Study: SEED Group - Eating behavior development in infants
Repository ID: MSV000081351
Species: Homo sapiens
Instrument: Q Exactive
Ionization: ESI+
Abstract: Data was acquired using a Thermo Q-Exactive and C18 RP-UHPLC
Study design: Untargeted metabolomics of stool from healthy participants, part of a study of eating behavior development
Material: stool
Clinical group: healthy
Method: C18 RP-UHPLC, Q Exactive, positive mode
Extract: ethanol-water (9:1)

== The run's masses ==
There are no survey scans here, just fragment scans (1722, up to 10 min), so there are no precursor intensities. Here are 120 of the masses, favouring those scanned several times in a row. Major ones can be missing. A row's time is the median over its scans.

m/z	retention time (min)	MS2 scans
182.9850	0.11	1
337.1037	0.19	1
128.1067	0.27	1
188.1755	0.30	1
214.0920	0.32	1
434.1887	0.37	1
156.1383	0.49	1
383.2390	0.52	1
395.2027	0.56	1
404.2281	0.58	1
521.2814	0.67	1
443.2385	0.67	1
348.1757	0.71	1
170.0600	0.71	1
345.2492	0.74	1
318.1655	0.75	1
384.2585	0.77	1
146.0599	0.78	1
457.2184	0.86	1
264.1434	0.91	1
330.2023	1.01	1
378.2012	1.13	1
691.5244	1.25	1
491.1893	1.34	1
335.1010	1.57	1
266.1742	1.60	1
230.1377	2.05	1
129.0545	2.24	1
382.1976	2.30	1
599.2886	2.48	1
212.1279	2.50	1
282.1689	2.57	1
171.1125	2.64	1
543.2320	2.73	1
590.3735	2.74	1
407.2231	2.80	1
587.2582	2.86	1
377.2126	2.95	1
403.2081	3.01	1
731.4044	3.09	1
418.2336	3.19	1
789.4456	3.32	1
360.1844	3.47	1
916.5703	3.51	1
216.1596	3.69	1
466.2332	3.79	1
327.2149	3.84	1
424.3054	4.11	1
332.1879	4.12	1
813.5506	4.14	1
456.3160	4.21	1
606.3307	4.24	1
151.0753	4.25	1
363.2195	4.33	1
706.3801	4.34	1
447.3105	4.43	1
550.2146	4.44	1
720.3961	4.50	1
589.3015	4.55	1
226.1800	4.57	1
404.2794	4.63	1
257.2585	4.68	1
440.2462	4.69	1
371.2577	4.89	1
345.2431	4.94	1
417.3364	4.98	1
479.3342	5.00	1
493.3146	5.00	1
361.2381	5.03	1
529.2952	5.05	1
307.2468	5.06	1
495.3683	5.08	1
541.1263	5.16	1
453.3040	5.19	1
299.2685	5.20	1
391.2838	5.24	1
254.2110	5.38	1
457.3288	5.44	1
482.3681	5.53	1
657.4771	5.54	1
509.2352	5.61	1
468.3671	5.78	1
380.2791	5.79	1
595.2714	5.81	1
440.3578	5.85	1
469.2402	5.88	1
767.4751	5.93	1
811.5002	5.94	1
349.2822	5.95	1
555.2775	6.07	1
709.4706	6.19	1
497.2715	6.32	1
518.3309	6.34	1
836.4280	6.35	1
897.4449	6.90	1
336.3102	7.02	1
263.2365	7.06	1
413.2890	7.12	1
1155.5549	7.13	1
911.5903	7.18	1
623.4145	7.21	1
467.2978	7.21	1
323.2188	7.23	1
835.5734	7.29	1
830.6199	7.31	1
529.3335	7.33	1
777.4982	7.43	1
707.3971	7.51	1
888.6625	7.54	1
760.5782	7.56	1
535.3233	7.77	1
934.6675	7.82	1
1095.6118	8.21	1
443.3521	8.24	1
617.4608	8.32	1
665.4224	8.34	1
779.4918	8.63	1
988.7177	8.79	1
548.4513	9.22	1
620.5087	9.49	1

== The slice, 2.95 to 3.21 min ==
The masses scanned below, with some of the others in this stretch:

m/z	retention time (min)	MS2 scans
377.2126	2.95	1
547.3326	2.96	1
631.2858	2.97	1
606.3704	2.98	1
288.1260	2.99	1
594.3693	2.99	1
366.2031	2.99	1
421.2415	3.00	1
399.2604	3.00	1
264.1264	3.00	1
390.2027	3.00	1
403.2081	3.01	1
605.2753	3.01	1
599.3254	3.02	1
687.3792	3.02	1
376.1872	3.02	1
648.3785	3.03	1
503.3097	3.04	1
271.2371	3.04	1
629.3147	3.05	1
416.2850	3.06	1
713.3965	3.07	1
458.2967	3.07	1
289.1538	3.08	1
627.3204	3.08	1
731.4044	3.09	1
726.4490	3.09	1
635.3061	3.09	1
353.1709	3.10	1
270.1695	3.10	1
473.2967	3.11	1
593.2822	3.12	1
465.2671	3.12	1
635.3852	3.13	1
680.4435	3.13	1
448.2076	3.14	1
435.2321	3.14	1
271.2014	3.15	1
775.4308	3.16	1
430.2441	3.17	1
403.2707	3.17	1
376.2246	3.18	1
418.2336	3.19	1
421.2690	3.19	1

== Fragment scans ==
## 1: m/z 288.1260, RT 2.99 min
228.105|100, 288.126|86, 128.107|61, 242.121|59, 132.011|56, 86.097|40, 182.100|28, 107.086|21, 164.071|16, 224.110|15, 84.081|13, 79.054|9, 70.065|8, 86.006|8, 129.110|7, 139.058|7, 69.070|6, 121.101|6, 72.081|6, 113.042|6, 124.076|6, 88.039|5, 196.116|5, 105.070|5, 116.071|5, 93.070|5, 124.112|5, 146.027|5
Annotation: Likely formula C13H21NO4S ([M+H]+, ion C13H22NO4S+). (p = 0.87). Class: Carboxylic acids and derivatives.
Peak formulas, by exact mass: 288.126 = C13H22NO4S+ (precursor); 242.121 = C12H20NO2S+ (CH2O2 lost); 228.105 = C11H18NO2S+ (C2H4O2 lost); 224.110 = C12H18NOS+ (CH2O2 + H2O lost); 196.116 = C11H18NS+ (C2H4O4 lost); 182.100 = C10H16NS+ (C3H6O4 lost); 164.071 = C9H10NO2+; 146.027 = C5H8NO2S+ (C8H14O2 lost); 139.058 = C8H11S+ (C5H11NO4 lost); 132.011 = C4H6NO2S+ (C9H16O2 lost); 128.107 = C7H14NO+ (C6H8O3S lost); 124.112 = C8H14N+ (C5H8O4S lost); 124.076 = C7H10NO+ (C6H12O3S lost); 121.101 = C9H13+ (C4H9NO4S lost); 116.071 = C5H10NO2+ (C8H12O2S lost); 113.042 = C6H9S+ (C7H13NO4 lost); 107.086 = C8H11+ (C5H11NO4S lost); 105.070 = C8H9+ (C5H13NO4S lost); 93.070 = C7H9+ (C6H13NO4S lost); 88.039 = C3H6NO2+; 86.097 = C5H12N+; 86.006 = C3H4NS+; 84.081 = C5H10N+; 79.054 = C6H7+; 72.081 = C4H10N+; 70.065 = C4H8N+; 69.070 = C5H9+

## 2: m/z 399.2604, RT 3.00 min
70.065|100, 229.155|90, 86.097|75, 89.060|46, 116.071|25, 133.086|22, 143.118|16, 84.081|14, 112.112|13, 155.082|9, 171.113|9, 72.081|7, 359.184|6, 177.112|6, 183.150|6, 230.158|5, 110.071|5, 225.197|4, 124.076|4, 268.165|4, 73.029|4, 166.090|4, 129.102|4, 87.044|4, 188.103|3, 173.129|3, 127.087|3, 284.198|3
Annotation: Likely formula C19H34N4O5 ([M+H]+, ion C19H35N4O5+). (p = 0.96). Class: Polypeptides.
Peak formulas, by exact mass: 268.165 = C13H22N3O3+ (C6H13NO2 lost); 229.155 = C11H21N2O3+ (C8H14N2O2 lost); 225.197 = C13H25N2O+ (C6H10N2O4 lost); 183.150 = C10H19N2O+; 171.113 = C8H15N2O2+; 155.082 = C7H11N2O2+; 143.118 = C7H15N2O+; 124.076 = C7H10NO+; 116.071 = C5H10NO2+; 112.112 = C7H14N+; 110.071 = C5H8N3+; 86.097 = C5H12N+; 84.081 = C5H10N+; 72.081 = C4H10N+; 70.065 = C4H8N+
Structure candidates for C19H34N4O5 [M+H]+, most likely first: CCC(C)C(NC(=O)CN)C(=O)NC(C(=O)N1CCCC1C(=O)O)C(C)CC (in silico) (0.07); CCC(C)C(NC(=O)CN)C(=O)NC(CC(C)C)C(=O)N1CCCC1C(=O)O (in silico) (0.06); not listed (0.87)

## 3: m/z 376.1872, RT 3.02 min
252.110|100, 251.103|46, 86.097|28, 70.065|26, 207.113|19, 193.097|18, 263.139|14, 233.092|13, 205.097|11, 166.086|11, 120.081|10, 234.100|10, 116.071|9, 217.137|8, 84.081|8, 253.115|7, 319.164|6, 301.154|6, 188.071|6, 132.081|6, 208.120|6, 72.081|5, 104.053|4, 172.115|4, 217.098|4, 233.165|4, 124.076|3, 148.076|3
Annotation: By mass alone: 132.081 C9H10N+, 120.081 C8H10N+, 116.071 C5H10NO2+, 86.097 C5H12N+, 84.081 C5H10N+, 70.065 C4H8N+. Tentative formulas, best first: C19H26N3O5+, score 0.47.

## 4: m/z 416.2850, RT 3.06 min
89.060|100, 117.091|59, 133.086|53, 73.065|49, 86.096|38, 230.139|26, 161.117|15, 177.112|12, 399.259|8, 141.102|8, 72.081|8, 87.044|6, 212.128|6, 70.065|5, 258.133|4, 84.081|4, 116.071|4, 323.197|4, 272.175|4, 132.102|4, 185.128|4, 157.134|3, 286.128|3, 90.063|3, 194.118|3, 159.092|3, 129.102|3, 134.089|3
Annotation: The ion is C18H42NO9+. (p = 1.00). Class: Organooxygen compounds.
Peak formulas, by exact mass: 399.259 = C18H39O9+ (NH3 lost); 212.128 = C11H18NO3+; 177.112 = C8H17O4+; 161.117 = C8H17O3+; 117.091 = C6H13O2+; 89.060 = C4H9O2+; 87.044 = C4H7O2+; 73.065 = C4H9O+

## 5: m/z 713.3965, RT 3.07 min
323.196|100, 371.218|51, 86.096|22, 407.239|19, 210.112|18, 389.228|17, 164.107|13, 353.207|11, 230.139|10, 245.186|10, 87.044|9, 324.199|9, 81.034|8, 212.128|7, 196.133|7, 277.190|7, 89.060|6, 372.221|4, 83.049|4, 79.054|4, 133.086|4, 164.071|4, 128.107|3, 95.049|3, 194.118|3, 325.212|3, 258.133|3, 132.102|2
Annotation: By mass alone: 164.107 C10H14NO+, 89.060 C4H9O2+, 87.044 C4H7O2+, 86.096 C5H12N+, 81.034 C5H5O+.

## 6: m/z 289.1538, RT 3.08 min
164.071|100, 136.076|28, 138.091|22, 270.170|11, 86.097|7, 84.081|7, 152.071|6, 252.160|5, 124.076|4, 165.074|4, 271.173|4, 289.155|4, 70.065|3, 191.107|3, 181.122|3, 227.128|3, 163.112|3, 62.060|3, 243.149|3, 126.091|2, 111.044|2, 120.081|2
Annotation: The ion is C16H21N2O3+. (p = 1.00).
Peak formulas, by exact mass: 289.155 = C16H21N2O3+ (precursor); 164.071 = C9H10NO2+ (C7H11NO lost); 152.071 = C8H10NO2+ (C8H11NO lost); 138.091 = C8H12NO+ (C8H9NO2 lost); 136.076 = C8H10NO+ (C8H11NO2 lost); 124.076 = C7H10NO+ (C9H11NO2 lost); 86.097 = C5H12N+; 84.081 = C5H10N+

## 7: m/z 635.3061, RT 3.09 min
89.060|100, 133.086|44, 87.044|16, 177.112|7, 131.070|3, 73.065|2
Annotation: Tentative formulas, best first: C33H47O12+, score 0.80. If right, neutral C33H46O12, [M+H]+. If C33H47O12+: assigned ions: 177.112 C8H17O4+, 89.060 C4H9O2+, 87.044 C4H7O2+.

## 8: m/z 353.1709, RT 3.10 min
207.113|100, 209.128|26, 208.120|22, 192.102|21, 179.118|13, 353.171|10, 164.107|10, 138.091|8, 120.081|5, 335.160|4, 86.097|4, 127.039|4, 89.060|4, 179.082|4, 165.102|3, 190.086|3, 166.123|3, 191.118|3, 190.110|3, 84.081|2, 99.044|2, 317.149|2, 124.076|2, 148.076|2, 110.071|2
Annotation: Losses from the precursor: C6H10O4 to 207.113. Tentative formulas, best first: C17H25N2O6+, score 0.64. If right, neutral C17H24N2O6, [M+H]+. If C17H25N2O6+: fragment formulas: 335.160 C17H23N2O5+, 209.128 C11H17N2O2+, 207.113 C11H15N2O2+, 192.102 C11H14NO2+, 179.118 C10H15N2O+, 164.107 C10H14NO+, 138.091 C8H12NO+, 120.081 C8H10N+.

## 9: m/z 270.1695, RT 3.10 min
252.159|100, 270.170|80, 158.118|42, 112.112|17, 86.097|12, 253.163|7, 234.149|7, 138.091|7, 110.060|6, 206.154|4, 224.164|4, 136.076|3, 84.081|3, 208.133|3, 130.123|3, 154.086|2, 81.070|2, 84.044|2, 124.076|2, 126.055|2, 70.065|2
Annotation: The ion is C14H24NO4+. (p = 0.99).
Peak formulas, by exact mass: 270.170 = C14H24NO4+ (precursor); 252.159 = C14H22NO3+ (H2O lost); 234.149 = C14H20NO2+ (2 H2O lost); 158.118 = C8H16NO2+ (C6H8O2 lost); 138.091 = C8H12NO+ (C6H12O3 lost); 112.112 = C7H14N+ (C7H10O4 lost); 110.060 = C6H8NO+ (C8H16O3 lost); 86.097 = C5H12N+ (C9H12O4 lost)

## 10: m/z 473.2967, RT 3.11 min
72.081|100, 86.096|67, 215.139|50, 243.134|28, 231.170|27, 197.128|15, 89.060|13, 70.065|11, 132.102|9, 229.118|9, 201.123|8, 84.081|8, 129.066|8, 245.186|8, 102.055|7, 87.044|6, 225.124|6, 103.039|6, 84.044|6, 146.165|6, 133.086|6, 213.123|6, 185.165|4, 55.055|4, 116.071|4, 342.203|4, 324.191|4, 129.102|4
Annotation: Likely formula C22H40N4O7 ([M+H]+, ion C22H41N4O7+). (p = 0.96).
Peak formulas, by exact mass: 245.186 = C12H25N2O3+; 243.134 = C11H19N2O4+; 231.170 = C11H23N2O3+; 229.118 = C10H17N2O4+; 225.124 = C11H17N2O3+; 215.139 = C10H19N2O3+; 213.123 = C10H17N2O3+; 201.123 = C9H17N2O3+; 197.128 = C10H17N2O2+; 185.165 = C10H21N2O+; 146.165 = C7H20N3+; 132.102 = C6H14NO2+; 129.066 = C5H9N2O2+; 116.071 = C5H10NO2+; 103.039 = C4H7O3+; 102.055 = C4H8NO2+; 89.060 = C4H9O2+; 87.044 = C4H7O2+; 86.096 = C5H12N+; 84.081 = C5H10N+; 84.044 = C4H6NO+; 72.081 = C4H10N+; 70.065 = C4H8N+; 55.055 = C4H7+

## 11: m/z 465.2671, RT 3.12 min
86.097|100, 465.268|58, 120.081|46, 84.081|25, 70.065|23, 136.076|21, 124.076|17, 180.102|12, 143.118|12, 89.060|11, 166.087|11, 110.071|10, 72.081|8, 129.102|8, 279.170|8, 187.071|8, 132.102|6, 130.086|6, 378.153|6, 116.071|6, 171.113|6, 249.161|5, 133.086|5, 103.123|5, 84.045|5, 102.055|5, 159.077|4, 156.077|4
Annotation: Likely formula C21H38N4O6 ([M+Na]+, ion C21H38N4NaO6+). This ion alone may not settle the call. (p = 0.77).
Peak formulas, by exact mass: 465.268 = C21H38N4NaO6+ (precursor); 279.170 = C15H23N2O3+ (C6H15N2NaO3 lost); 187.071 = C7H11N2O4+; 180.102 = C10H14NO2+; 171.113 = C8H15N2O2+; 166.087 = C9H12NO2+; 159.077 = C6H11N2O3+; 156.077 = C6H10N3O2+; 143.118 = C7H15N2O+; 136.076 = C8H10NO+; 132.102 = C6H14NO2+; 130.086 = C6H12NO2+; 129.102 = C6H13N2O+; 124.076 = C7H10NO+; 120.081 = C8H10N+; 116.071 = C5H10NO2+; 110.071 = C5H8N3+; 103.123 = C5H15N2+; 102.055 = C4H8NO2+; 86.097 = C5H12N+; 84.081 = C5H10N+; 84.045 = C4H6NO+; 72.081 = C4H10N+; 70.065 = C4H8N+

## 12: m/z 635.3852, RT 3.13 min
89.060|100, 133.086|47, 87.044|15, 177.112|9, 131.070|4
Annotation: [M+H]+ of C28H58O15, probably HO-PEG14-OH, OCCOCCOCCOCCOCCOCCOCCOCCOCCOCCOCCOCCOCCOCCO. (p = 0.83). Class: Organooxygen compounds.
Peak formulas, by exact mass: 177.112 = C8H17O4+; 89.060 = C4H9O2+; 87.044 = C4H7O2+
Structure candidates for C28H58O15 [M+H]+, most likely first: HO-PEG14-OH, OCCOCCOCCOCCOCCOCCOCCOCCOCCOCCOCCOCCOCCOCCO (0.83); not listed (0.17)

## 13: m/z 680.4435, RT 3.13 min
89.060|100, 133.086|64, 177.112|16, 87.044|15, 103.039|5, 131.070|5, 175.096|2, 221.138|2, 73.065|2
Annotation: Likely formula C30H62O15 ([M+NH4]+, ion C30H66NO15+). (p = 0.87). Class: Organooxygen compounds.
Peak formulas, by exact mass: 177.112 = C8H17O4+; 131.070 = C6H11O3+; 103.039 = C4H7O3+; 89.060 = C4H9O2+; 87.044 = C4H7O2+
Structure candidates for C30H62O15 [M+NH4]+, most likely first: CCOCCOCCOCCOCCOCCOCCOCCOCCOCCOCCOCCOCCOCCOCCO (0.43); OCCOCCOCCOCCOCCOCCOCCCCOCCOCCOCCOCCOCCOCCOCCO (0.17); not listed (0.40)

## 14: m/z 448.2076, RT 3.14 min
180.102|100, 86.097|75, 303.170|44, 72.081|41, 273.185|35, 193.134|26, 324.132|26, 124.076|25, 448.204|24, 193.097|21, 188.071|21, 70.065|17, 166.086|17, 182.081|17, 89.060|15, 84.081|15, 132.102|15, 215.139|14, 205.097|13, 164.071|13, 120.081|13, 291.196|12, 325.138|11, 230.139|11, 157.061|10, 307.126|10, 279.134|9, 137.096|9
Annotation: The ion is C22H30N3O7+. A better scan would help confirm this. (p = 0.93).
Peak formulas, by exact mass: 448.204 = C22H30N3O7+ (precursor); 325.138 = C15H21N2O6+ (C7H9NO lost); 324.132 = C15H20N2O6+•; 303.170 = C17H23N2O3+ (C5H7NO4 lost); 291.196 = C18H27O3+ (C4H3N3O4 lost); 279.134 = C14H19N2O4+ (C8H11NO3 lost); 273.185 = C18H25O2+ (C4H5N3O5 lost); 230.139 = C11H20NO4+; 215.139 = C10H19N2O3+; 205.097 = C11H13N2O2+; 193.134 = C11H17N2O+; 193.097 = C10H13N2O2+; 188.071 = C11H10NO2+; 182.081 = C9H12NO3+; 180.102 = C10H14NO2+; 166.086 = C9H12NO2+; 164.071 = C9H10NO2+; 157.061 = C6H9N2O3+; 137.096 = C9H13O+; 132.102 = C6H14NO2+; 124.076 = C7H10NO+; 120.081 = C8H10N+; 89.060 = C4H9O2+; 86.097 = C5H12N+; 84.081 = C5H10N+; 72.081 = C4H10N+; 70.065 = C4H8N+

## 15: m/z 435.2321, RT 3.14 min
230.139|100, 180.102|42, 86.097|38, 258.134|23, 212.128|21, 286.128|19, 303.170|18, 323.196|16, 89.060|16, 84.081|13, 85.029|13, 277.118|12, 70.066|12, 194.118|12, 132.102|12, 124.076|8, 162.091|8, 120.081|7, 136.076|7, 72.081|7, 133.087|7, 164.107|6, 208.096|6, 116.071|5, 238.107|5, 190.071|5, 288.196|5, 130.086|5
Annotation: By mass alone: 164.107 C10H14NO+, 136.076 C8H10NO+, 132.102 C6H14NO2+, 124.076 C7H10NO+, 120.081 C8H10N+, 116.071 C5H10NO2+, 89.060 C4H9O2+, 86.097 C5H12N+, 85.029 C4H5O2+, 84.081 C5H10N+, 72.081 C4H10N+. Tentative formulas, best first: C19H35N2O9+, score 0.50.

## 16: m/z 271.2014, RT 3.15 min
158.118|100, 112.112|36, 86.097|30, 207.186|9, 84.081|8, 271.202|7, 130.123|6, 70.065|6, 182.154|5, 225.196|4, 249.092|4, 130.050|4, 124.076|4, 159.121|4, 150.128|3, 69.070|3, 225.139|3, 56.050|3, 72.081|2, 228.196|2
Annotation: Likely formula C14H26N2O3 ([M+H]+, ion C14H27N2O3+). (p = 0.94). Class: Carboxylic acids and derivatives.
Peak formulas, by exact mass: 271.202 = C14H27N2O3+ (precursor); 207.186 = C13H23N2+ (CH2O2 + H2O lost); 182.154 = C11H20NO+ (C3H7NO2 lost); 158.118 = C8H16NO2+ (C6H11NO lost); 130.123 = C7H16NO+ (C7H11NO2 lost); 112.112 = C7H14N+ (C7H13NO3 lost); 86.097 = C5H12N+ (C9H15NO3 lost); 84.081 = C5H10N+ (C9H17NO3 lost); 70.065 = C4H8N+
Structure candidates for C14H26N2O3 [M+H]+, most likely first: CC(C)CC(NC(C)C(=O)NC1CCCC1)C(=O)O (0.45); CC(C)CC(NC(C)C(=O)N1CCCCC1)C(=O)O (0.19); not listed (0.36)

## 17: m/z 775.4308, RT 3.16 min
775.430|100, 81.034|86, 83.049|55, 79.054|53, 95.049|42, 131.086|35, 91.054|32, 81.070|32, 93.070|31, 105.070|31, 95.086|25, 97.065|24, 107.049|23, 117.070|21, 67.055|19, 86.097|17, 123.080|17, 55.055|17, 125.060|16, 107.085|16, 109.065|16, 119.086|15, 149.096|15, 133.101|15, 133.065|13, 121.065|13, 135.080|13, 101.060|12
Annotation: By mass alone: 149.096 C10H13O+, 135.080 C9H11O+, 131.086 C10H11+, 125.060 C7H9O2+, 123.080 C8H11O+, 121.065 C8H9O+, 119.086 C9H11+, 117.070 C9H9+, 109.065 C7H9O+, 107.085 C8H11+, 107.049 C7H7O+, 105.070 C8H9+, 101.060 C5H9O2+, 97.065 C6H9O+, 95.086 C7H11+, 95.049 C6H7O+, 93.070 C7H9+, 91.054 C7H7+, 86.097 C5H12N+, 83.049 C5H7O+, 81.070 C6H9+, 81.034 C5H5O+, 79.054 C6H7+, 67.055 C5H7+, 55.055 C4H7+.

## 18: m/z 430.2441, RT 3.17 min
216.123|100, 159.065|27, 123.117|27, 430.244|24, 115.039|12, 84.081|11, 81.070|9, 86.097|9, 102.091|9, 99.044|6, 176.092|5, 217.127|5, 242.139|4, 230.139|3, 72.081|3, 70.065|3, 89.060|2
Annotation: [M+H]+ of C21H35NO8, probably COC(=O)CCC(=O)OCCN1C(C)(C)CC(OC(=O)CCC(=O)OC)CC1(C)C. (p = 0.77). Class: Carboxylic acids and derivatives.
Peak formulas, by exact mass: 430.244 = C21H36NO8+ (precursor); 242.139 = C12H20NO4+ (C9H16O4 lost); 216.123 = C10H18NO4+; 176.092 = C7H14NO4+; 159.065 = C7H11O4+; 123.117 = C9H15+; 115.039 = C5H7O3+; 102.091 = C5H12NO+; 99.044 = C5H7O2+; 86.097 = C5H12N+; 84.081 = C5H10N+ tetrahydropyridinium (piperidine type); 81.070 = C6H9+
Structure candidates for C21H35NO8 [M+H]+, most likely first: COC(=O)CCC(=O)OCCN1C(C)(C)CC(OC(=O)CCC(=O)OC)CC1(C)C (0.77); not listed (0.23)

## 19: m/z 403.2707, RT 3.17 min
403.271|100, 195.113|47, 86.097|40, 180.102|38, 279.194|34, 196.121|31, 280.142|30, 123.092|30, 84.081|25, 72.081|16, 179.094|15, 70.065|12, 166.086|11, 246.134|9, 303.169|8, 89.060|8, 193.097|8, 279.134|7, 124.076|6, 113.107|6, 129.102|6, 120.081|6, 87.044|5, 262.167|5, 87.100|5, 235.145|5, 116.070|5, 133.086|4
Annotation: By mass alone: 129.102 C6H13N2O+, 124.076 C7H10NO+, 123.092 C7H11N2+, 120.081 C8H10N+, 116.070 C5H10NO2+, 113.107 C6H13N2+, 89.060 C4H9O2+, 87.044 C4H7O2+, 86.097 C5H12N+, 84.081 C5H10N+, 72.081 C4H10N+, 70.065 C4H8N+.

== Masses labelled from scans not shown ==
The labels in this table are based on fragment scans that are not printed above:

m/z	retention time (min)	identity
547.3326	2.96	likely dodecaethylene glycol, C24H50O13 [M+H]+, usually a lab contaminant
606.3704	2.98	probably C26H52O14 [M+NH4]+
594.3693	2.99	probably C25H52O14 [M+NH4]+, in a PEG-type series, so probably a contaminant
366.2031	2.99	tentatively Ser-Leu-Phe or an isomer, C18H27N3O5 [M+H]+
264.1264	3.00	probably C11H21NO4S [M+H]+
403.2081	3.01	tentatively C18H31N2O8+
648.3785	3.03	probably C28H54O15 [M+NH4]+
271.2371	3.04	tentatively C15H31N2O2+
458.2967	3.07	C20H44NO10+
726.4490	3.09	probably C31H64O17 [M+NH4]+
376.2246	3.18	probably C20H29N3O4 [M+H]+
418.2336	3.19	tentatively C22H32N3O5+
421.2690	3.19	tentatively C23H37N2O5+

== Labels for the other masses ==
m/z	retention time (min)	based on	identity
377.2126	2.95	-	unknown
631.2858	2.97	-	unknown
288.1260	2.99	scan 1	probably C13H21NO4S [M+H]+
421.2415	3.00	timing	probably [M+Na]+ of the molecule that gives 399.2604 (C19H34N4O5)
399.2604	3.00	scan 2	probably C19H34N4O5 [M+H]+
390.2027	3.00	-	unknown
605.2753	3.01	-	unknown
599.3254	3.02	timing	probably [M+Na]+ of the molecule that gives 594.3693 (C25H52O14), in a PEG-type series, so probably a contaminant
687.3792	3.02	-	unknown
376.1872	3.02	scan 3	unknown
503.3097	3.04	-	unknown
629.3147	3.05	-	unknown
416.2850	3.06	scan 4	C18H42NO9+
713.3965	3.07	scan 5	unknown
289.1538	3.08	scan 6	C16H21N2O3+
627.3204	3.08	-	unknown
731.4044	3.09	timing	probably [M+Na]+ of the molecule that gives 726.4490 (C31H64O17)
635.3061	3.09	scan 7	unknown
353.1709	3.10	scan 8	unknown
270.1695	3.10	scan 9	C14H24NO4+
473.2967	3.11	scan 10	probably C22H40N4O7 [M+H]+
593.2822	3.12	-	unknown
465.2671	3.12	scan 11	probably C21H38N4O6 [M+Na]+
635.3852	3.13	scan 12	likely HO-PEG14-OH, C28H58O15 [M+H]+, usually a lab contaminant
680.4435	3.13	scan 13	probably C30H62O15 [M+NH4]+, in a PEG-type series, so probably a contaminant
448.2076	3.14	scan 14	probably C22H30N3O7+
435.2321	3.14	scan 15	unknown
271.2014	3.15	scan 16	probably C14H26N2O3 [M+H]+
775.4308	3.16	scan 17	unknown
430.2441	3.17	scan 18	likely COC(=O)CCC(=O)OCCN1C(C)(C)CC(OC(=O)CCC(=O)OC)CC1(C)C, C21H35NO8 [M+H]+, usually a lab contaminant
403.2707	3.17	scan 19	unknown

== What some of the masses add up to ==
- At 2.99 min, 2 masses probably come from one molecule, C25H52O14, in a PEG-type series, so probably a contaminant: 594.3693 [M+NH4]+ and 599.3254 [M+Na]+.
- At 3.00 min, 2 masses probably come from one molecule, C19H34N4O5: 399.2604 [M+H]+ and 421.2415 [M+Na]+.
- At 3.09 min, 2 masses probably come from one molecule, C31H64O17: 726.4490 [M+NH4]+ and 731.4044 [M+Na]+.